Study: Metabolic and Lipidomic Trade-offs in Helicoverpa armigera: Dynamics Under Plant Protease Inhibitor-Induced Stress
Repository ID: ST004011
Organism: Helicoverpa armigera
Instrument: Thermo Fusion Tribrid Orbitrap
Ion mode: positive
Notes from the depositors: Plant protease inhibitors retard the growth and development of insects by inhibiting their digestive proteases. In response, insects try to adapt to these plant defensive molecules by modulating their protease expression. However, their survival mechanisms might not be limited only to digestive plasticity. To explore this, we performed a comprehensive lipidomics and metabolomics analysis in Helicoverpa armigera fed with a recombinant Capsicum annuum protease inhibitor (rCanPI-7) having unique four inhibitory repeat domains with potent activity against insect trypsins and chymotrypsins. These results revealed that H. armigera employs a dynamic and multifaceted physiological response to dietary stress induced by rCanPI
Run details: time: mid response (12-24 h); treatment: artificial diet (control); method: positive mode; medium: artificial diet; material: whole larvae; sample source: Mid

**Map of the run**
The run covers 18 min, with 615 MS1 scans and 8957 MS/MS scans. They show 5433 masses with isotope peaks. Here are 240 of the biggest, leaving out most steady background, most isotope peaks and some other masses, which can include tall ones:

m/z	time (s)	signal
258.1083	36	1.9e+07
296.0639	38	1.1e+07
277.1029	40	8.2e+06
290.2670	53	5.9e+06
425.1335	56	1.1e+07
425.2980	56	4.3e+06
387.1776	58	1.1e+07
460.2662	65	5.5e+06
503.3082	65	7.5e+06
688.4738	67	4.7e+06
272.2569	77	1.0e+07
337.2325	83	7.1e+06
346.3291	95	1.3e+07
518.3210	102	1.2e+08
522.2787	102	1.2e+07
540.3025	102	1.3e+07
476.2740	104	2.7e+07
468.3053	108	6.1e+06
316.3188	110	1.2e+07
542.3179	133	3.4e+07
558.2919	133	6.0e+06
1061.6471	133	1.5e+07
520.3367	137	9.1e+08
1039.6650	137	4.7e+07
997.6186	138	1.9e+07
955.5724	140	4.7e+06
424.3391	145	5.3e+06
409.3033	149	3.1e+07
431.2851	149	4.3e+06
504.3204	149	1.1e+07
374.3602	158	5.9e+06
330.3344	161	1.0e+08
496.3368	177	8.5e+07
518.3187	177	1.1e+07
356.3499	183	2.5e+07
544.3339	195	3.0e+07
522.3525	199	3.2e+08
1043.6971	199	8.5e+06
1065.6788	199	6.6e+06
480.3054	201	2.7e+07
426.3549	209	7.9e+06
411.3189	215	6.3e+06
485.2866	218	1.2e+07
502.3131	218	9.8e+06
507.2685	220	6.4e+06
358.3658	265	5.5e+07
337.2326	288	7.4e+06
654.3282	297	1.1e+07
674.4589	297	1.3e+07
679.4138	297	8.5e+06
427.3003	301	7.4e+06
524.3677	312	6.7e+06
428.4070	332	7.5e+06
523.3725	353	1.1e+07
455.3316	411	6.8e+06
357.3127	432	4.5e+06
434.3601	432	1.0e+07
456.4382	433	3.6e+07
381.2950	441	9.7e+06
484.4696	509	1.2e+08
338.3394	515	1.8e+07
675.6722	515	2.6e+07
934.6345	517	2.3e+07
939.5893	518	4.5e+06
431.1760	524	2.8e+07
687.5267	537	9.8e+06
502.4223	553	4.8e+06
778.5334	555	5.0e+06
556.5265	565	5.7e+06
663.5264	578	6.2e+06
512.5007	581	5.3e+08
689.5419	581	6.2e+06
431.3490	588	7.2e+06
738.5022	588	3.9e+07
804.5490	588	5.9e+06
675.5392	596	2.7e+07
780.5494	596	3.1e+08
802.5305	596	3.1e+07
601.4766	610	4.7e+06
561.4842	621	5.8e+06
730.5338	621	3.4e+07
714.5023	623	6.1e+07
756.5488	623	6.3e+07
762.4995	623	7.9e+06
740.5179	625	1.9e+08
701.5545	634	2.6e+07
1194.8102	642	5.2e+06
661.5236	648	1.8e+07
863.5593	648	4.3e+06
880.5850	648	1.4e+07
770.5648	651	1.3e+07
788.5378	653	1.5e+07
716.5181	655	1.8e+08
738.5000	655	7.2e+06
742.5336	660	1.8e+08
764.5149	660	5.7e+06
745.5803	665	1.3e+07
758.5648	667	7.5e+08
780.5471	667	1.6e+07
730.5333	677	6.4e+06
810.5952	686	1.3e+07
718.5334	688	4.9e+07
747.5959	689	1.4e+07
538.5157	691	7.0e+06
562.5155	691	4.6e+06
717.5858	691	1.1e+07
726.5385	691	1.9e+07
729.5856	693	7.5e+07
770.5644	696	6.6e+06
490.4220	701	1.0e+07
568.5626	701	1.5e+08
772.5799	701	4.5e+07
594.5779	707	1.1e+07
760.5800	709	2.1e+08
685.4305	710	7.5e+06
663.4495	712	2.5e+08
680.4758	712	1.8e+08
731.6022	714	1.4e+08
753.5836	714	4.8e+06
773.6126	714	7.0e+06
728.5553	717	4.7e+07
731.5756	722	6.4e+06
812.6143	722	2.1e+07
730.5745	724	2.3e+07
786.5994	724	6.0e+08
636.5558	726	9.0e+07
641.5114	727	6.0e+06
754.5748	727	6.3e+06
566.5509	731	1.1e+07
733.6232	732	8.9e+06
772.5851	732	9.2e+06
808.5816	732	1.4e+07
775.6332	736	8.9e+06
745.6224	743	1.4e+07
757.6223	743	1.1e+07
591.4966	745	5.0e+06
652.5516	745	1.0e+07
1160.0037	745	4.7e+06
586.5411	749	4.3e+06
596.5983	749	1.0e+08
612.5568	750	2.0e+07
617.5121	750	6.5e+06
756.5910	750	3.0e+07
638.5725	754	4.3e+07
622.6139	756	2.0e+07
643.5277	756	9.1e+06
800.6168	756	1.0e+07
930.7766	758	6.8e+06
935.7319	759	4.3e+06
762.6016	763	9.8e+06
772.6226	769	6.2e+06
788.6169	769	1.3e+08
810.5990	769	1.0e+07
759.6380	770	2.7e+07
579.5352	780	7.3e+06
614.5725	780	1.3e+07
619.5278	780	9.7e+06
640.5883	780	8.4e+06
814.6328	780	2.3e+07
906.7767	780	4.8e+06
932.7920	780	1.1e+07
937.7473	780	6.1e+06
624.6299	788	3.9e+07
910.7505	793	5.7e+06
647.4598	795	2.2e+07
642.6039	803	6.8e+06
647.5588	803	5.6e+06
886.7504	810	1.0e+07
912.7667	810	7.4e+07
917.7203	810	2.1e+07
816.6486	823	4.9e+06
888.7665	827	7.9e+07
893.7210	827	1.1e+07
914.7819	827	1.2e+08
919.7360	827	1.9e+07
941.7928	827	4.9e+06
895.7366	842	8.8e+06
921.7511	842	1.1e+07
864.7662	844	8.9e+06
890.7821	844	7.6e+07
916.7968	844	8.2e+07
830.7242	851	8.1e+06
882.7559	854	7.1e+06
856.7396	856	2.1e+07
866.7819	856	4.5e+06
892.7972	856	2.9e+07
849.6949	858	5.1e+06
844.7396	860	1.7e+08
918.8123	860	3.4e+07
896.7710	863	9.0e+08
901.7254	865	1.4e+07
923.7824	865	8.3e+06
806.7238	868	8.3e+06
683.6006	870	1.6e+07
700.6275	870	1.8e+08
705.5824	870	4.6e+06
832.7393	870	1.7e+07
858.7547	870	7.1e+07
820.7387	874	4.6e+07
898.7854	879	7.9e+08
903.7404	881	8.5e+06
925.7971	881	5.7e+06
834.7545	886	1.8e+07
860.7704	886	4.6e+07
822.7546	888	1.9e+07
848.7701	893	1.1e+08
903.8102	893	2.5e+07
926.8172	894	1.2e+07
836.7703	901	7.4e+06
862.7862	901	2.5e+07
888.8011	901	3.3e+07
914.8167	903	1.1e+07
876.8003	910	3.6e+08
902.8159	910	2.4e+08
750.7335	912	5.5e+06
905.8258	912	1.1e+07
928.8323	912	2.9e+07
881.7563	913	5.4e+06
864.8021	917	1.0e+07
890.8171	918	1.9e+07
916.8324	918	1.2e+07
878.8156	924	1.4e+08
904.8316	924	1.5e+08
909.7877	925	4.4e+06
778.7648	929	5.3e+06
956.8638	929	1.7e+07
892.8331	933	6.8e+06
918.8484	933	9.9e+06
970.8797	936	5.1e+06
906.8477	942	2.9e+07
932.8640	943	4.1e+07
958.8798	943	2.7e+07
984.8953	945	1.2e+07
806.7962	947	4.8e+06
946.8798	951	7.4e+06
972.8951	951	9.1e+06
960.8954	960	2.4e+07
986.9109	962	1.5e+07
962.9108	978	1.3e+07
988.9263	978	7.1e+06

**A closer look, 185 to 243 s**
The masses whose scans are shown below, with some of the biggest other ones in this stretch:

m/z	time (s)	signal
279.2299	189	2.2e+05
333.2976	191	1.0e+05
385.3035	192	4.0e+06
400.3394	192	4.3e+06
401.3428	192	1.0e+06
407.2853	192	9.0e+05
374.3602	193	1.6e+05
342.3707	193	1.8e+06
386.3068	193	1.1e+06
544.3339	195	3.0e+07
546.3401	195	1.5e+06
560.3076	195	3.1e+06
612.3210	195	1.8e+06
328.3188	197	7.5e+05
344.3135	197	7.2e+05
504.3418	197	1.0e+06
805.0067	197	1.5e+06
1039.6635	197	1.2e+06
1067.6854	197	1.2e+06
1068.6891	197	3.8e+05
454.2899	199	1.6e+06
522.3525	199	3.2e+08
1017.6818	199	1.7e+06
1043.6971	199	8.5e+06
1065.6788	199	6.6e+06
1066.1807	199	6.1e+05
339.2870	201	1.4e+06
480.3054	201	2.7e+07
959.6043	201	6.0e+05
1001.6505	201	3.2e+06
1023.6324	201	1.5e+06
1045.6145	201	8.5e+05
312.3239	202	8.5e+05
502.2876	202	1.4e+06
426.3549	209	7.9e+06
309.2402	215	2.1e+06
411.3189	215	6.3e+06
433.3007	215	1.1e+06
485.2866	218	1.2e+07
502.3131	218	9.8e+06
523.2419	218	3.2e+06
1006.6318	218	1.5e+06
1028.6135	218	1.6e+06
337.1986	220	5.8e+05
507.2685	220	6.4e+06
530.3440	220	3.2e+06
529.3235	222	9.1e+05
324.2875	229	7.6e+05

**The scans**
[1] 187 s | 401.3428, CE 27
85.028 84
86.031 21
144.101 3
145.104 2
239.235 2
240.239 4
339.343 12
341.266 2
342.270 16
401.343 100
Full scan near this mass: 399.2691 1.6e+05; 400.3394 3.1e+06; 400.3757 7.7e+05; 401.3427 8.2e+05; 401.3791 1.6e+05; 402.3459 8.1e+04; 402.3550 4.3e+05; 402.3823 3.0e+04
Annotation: Composition C23H46NO4+; not identified further. Likely class: Fatty Acyls. The selected precursor is its M+1 isotope peak.

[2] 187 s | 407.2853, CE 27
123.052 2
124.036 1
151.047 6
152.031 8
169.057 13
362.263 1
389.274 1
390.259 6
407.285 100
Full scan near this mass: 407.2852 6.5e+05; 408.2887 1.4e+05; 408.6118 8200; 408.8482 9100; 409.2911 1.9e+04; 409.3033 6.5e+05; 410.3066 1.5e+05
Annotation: Tentative: Gln-C16:0 (C21H40N2O4, [M+Na]+), CCCCCCCCCCCCCCCC(=O)NC(CCC(N)=O)C(=O)O, or a close isomer. Chain isomers are possible.
Peak formulas, by exact mass: 407.285: C21H40N2NaO4+ (precursor); 169.057: C5H10N2NaO3+; 152.031: C5H7NNaO3+; 151.047: C5H8N2NaO2+; 124.036: C4H7NNaO2+; 123.052: C4H8N2NaO+

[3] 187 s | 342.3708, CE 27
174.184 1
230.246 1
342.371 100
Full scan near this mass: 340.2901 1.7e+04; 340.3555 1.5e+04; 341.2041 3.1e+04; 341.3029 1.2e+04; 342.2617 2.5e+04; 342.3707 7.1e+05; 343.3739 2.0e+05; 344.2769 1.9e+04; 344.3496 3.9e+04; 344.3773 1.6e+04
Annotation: Composition C22H48NO+; not identified further.
Peak formulas, by exact mass: 342.371: C22H48NO+ (precursor); 230.246: C14H32NO+; 174.184: C10H24NO+

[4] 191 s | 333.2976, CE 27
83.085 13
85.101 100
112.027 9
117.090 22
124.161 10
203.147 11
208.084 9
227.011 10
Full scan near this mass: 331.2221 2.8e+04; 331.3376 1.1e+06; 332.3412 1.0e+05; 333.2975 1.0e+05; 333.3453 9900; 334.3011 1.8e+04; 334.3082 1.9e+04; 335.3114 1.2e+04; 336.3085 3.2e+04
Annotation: Ion formula probably C19H41O4+.
Peak formulas, by exact mass: 117.090: C6H13O2+; 85.101: C6H13+; 83.085: C6H11+

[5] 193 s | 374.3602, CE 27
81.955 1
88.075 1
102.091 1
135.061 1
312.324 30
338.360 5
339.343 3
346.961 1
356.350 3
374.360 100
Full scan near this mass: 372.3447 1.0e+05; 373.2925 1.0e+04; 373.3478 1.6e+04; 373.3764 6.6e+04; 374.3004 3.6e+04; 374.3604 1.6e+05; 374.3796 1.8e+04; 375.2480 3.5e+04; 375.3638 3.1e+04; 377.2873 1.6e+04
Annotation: Tentatively 2-[hexadecyl-[2-(2-hydroxyethoxy)ethyl]amino]ethanol, CCCCCCCCCCCCCCCCN(CCO)CCOCCO or a related isomer (C22H47NO3, [M+H]+).
Peak formulas, by exact mass: 374.360: C22H48NO3+ (precursor); 356.350: C22H46NO2+ (H2O lost); 312.324: C20H42NO+ (C2H6O2 lost)

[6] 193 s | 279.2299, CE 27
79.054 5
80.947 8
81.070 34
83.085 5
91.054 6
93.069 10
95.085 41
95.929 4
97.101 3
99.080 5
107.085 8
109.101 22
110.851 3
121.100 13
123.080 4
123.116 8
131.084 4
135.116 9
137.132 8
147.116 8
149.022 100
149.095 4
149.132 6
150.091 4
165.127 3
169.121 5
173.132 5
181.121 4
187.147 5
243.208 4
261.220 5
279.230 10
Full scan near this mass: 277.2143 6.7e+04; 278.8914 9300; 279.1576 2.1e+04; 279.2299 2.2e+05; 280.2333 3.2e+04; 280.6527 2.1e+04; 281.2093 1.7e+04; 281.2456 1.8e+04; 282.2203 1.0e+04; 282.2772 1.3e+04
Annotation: Ion formula probably C18H31O2+. May be an in-source fragment.
Peak formulas, by exact mass: 279.230: C18H31O2+ (precursor); 261.220: C18H29O+ (H2O lost); 181.121: C11H17O2+ (C7H14 lost); 169.121: C10H17O2+; 149.132: C11H17+; 147.116: C11H15+; 137.132: C10H17+; 135.116: C10H15+; 131.084: C10H11+; 123.116: C9H15+; 123.080: C8H11O+; 121.100: C9H13+; 109.101: C8H13+; 107.085: C8H11+; 99.080: C6H11O+; 95.085: C7H11+; 93.069: C7H9+; 91.054: C7H7+; 83.085: C6H11+; 81.070: C6H9+; 79.054: C6H7+

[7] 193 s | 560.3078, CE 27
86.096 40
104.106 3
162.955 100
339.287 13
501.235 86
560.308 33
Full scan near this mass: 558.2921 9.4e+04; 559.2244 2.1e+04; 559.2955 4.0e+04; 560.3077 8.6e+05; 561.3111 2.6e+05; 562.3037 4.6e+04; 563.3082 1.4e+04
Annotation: Likely the lipid LPC 18:1 (C26H52NO7P, [M+K]+).
Peak formulas, by exact mass: 560.308: C26H52KNO7P+ (precursor); 501.235: C23H43KO7P+ (C3H9N lost); 339.287: C21H39O3+; 162.955: C2H5KO4P+; 86.096: C5H12N+

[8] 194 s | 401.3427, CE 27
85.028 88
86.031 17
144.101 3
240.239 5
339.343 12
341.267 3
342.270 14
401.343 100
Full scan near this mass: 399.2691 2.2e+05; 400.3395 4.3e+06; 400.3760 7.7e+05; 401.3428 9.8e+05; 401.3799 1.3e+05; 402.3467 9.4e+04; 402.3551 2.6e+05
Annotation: Composition C23H46NO4+; not identified further. Likely class: Fatty Acyls. The selected precursor is its M+1 isotope peak.

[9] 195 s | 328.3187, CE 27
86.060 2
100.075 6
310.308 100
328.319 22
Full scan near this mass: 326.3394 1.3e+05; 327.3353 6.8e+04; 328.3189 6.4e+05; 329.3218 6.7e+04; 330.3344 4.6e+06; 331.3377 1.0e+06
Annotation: Ion C20H42NO2+, likely [M+H]+ of C20H41NO2; structure open.
Peak formulas, by exact mass: 328.319: C20H42NO2+ (precursor); 310.308: C20H40NO+ (H2O lost); 100.075: C5H10NO+

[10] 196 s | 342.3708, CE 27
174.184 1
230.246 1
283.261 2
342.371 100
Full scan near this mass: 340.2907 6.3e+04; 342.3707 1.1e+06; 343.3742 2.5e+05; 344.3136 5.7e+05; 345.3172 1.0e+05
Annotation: Composition C22H48NO+; not identified further. A better scan would help confirm this.
Peak formulas, by exact mass: 342.371: C22H48NO+ (precursor); 230.246: C14H32NO+; 174.184: C10H24NO+

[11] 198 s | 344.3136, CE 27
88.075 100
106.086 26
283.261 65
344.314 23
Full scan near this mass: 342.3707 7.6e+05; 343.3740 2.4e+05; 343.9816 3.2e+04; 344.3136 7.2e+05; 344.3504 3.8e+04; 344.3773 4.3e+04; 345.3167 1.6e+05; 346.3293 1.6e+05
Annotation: Tentatively N,N-bis(2-hydroxyethyl)hexadecanamide, CCCCCCCCCCCCCCCC(=O)N(CCO)CCO or a related isomer (C20H41NO3, [M+H]+). Likely class: Fatty Acyls.
Peak formulas, by exact mass: 344.314: C20H42NO3+ (precursor); 283.261: C18H35O2+ (C2H7NO lost); 106.086: C4H12NO2+; 88.075: C4H10NO+

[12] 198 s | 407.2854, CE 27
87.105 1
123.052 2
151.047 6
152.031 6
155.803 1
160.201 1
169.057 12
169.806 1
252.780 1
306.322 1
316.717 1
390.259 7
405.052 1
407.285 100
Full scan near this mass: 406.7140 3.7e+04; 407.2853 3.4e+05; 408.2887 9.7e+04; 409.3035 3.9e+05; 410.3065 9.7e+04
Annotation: Likely Gln-C16:0, CCCCCCCCCCCCCCCC(=O)NC(CCC(N)=O)C(=O)O or a close isomer (C21H40N2O4, [M+Na]+). Likely class: Carboxylic acids and derivatives.
Peak formulas, by exact mass: 407.285: C21H40N2NaO4+ (precursor); 390.259: C21H37NNaO4+ (NH3 lost); 169.057: C5H10N2NaO3+; 152.031: C5H7NNaO3+; 151.047: C5H8N2NaO2+; 123.052: C4H8N2NaO+

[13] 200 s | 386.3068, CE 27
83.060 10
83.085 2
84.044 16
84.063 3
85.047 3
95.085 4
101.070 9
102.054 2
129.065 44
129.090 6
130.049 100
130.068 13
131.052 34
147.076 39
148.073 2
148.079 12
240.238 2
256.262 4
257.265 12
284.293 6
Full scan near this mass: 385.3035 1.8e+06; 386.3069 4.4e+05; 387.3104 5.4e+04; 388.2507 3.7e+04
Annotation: Likely Gln-C16:0, CCCCCCCCCCCCCCCC(=O)NC(CCC(N)=O)C(=O)O or a close isomer (C21H40N2O4, [M+H]+). The selected precursor is its M+1 isotope peak.

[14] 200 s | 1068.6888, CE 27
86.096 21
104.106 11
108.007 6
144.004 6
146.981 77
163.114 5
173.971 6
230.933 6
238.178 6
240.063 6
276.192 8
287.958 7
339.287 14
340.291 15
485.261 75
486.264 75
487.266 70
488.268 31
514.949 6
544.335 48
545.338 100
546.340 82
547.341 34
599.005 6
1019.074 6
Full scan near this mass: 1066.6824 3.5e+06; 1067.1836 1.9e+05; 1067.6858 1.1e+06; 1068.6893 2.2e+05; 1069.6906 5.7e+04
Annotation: Small ions: 104.106 C5H14NO+, 86.096 C5H12N+. Commonly read as 86.096 (leucine or isoleucine immonium), though other structures fit. Formula: undetermined. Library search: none.

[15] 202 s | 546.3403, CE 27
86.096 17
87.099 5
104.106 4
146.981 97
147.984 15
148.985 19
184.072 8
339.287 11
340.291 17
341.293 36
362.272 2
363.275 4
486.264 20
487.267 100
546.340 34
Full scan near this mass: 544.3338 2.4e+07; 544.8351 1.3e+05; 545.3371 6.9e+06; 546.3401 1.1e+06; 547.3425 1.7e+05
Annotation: Mass differences fit C3H9N to 487.267. Small ions: 86.096 C5H12N+. Formula: undetermined. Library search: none.

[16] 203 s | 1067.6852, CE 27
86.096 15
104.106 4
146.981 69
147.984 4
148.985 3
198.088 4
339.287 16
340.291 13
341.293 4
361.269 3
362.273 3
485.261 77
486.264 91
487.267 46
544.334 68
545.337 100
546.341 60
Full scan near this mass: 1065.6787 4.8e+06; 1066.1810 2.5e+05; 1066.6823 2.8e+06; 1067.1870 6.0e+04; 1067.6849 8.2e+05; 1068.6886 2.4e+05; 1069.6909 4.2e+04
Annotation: Ion formula probably C52H104N2NaO14P2+. The selected precursor is its M+2 isotope peak.

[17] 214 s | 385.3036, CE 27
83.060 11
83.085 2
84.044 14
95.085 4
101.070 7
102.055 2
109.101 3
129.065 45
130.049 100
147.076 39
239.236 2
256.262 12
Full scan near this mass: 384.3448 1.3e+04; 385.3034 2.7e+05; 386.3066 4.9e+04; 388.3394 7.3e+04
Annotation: This mass peaks at the same time as that of scan 12, and together they fit one molecule, C21H40N2O4, as [M+Na]+ there and [M+H]+ here. Gln-C16:0, C21H40N2O4, [M+H]+, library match (level 2). SMILES CCCCCCCCCCCCCCCC(=O)NC(CCC(N)=O)C(=O)O Chain isomers are possible.
Peak formulas, by exact mass: 256.262: C16H34NO+; 239.236: C16H31O+; 147.076: C5H11N2O3+; 130.049: C5H8NO3+; 129.065: C5H9N2O2+; 109.101: C8H13+; 102.055: C4H8NO2+; 101.070: C4H9N2O+; 95.085: C7H11+; 84.044: C4H6NO+; 83.085: C6H11+; 83.060: C4H7N2+

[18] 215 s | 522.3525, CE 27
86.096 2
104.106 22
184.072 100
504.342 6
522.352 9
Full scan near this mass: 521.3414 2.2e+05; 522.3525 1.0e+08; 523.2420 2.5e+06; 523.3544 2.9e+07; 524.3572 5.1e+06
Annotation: This mass peaks at the same time as that of scan 7, and the two masses fit one molecule, C26H52NO7P, as [M+K]+ there and [M+H]+ here. Lipid: LPC 18:1 (C26H52NO7P, [M+H]+). The chain is known only by its carbons and double bonds.
Peak formulas, by exact mass: 522.352: C26H53NO7P+ (precursor); 504.342: C26H51NO6P+ (H2O lost); 184.072: C5H15NO4P+; 104.106: C5H14NO+

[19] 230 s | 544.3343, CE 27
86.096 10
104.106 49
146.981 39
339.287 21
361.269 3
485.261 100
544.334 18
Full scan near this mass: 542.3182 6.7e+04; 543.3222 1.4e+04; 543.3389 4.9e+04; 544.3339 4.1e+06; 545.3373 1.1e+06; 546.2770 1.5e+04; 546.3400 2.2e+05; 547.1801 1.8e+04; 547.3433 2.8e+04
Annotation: This mass peaks at the same time as that of scan 7, and the two masses fit one molecule, C26H52NO7P, as [M+K]+ there and [M+Na]+ here. C26H52NO7P, seen as [M+Na]+: LPC 18:1.
Peak formulas, by exact mass: 544.334: C26H52NNaO7P+ (precursor); 485.261: C23H43NaO7P+ (C3H9N lost); 146.981: C2H5NaO4P+; 104.106: C5H14NO+; 86.096: C5H12N+

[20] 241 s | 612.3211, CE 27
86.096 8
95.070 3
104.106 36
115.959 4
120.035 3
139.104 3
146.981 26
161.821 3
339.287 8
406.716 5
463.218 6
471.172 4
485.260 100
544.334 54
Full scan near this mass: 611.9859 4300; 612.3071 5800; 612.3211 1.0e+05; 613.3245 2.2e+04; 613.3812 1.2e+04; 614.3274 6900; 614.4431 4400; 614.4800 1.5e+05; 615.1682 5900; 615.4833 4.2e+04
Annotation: Ranked ion formulas (unconfirmed): C27H50NO14+ 0.53. Under C27H50NO14+: fragment formulas: 485.260 C21H41O12+, 463.218 C21H35O11+, 339.287 C21H39O3+. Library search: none.

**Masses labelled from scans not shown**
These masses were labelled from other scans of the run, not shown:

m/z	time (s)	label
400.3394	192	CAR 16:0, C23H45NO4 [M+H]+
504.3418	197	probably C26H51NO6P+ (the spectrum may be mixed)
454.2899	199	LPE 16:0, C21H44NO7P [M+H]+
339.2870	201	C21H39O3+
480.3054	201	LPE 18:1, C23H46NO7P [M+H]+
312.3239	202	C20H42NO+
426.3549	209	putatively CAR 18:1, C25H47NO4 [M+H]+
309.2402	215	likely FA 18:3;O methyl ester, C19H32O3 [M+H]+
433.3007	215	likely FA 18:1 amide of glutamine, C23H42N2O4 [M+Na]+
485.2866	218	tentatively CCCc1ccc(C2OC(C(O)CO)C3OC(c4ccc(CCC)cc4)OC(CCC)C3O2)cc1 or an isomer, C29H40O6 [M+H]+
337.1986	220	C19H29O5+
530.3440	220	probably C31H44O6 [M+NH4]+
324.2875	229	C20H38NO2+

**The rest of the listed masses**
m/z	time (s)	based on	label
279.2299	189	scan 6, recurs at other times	tentatively C18H31O2+ (perhaps background, or a peak's tail)
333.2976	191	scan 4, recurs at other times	tentatively C19H41O4+ (perhaps background, or a peak's tail)
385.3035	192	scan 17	putatively Gln-C16:0 or an isomer, C21H40N2O4 [M+H]+
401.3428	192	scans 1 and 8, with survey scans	probably an isotope peak of 400.3394
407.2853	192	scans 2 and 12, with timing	probably [M+Na]+ of the molecule that gives 385.3035 (putatively Gln-C16:0 or an isomer)
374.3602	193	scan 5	tentatively 2-[hexadecyl-[2-(2-hydroxyethoxy)ethyl]amino]ethanol or an isomer, C22H47NO3 [M+H]+, usually a lab contaminant
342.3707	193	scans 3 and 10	C22H48NO+
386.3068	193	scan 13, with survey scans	probably an isotope peak of 385.3035
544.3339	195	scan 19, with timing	probably [M+Na]+ of the molecule that gives 522.3525 (LPC 18:1)
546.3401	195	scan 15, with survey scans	probably an isotope peak of 544.3339
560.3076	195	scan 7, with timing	probably [M+K]+ of the molecule that gives 522.3525 (LPC 18:1)
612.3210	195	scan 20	not assigned
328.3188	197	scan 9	probably C20H41NO2 [M+H]+
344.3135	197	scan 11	tentatively N,N-bis(2-hydroxyethyl)hexadecanamide or an isomer, C20H41NO3 [M+H]+, usually a lab contaminant
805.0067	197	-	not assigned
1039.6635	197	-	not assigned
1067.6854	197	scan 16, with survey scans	probably an isotope peak of 1065.6788
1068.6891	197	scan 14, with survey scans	probably an isotope peak of 1065.6788
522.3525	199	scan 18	LPC 18:1, C26H52NO7P [M+H]+
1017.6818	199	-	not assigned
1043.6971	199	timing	probably [2M+H]+ of the molecule that gives 522.3525 (LPC 18:1)
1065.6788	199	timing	probably [2M+Na]+ of the molecule that gives 522.3525 (LPC 18:1)
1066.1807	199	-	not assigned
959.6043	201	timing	probably [2M+H]+ of the molecule that gives 480.3054 (LPE 18:1)
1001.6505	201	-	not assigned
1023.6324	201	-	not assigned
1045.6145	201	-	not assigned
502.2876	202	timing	probably [M+Na]+ of the molecule that gives 480.3054 (LPE 18:1)
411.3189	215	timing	probably [M+H]+ of the molecule that gives 433.3007 (likely FA 18:1 amide of glutamine)
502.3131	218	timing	probably [M+NH4]+ of the molecule that gives 485.2866 (C29H40O6)
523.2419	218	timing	probably [M+K]+ of the molecule that gives 485.2866 (C29H40O6)
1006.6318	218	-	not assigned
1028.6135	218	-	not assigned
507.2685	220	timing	probably [M+Na]+ of the molecule that gives 485.2866 (C29H40O6)
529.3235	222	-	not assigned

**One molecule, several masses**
- At 192 s, 2 masses probably come from one molecule, putatively Gln-C16:0 or an isomer (C21H40N2O4): 385.3035 [M+H]+ and 407.2853 [M+Na]+.
- At 199 s, 5 masses probably come from one molecule, LPC 18:1 (C26H52NO7P): 522.3525 [M+H]+, 544.3339 [M+Na]+, 560.3076 [M+K]+, 1043.6971 [2M+H]+ and 1065.6788 [2M+Na]+.
- At 201 s, 3 masses probably come from one molecule, LPE 18:1 (C23H46NO7P): 480.3054 [M+H]+, 502.2876 [M+Na]+ and 959.6043 [2M+H]+.
- At 215 s, 2 masses probably come from one molecule, likely FA 18:1 amide of glutamine (C23H42N2O4): 433.3007 [M+Na]+ and 411.3189 [M+H]+.
- At 218 s, 4 masses probably come from one molecule, tentatively CCCc1ccc(C2OC(C(O)CO)C3OC(c4ccc(CCC)cc4)OC(CCC)C3O2)cc1 or an isomer (C29H40O6): 485.2866 [M+H]+, 507.2685 [M+Na]+, 502.3131 [M+NH4]+ and 523.2419 [M+K]+.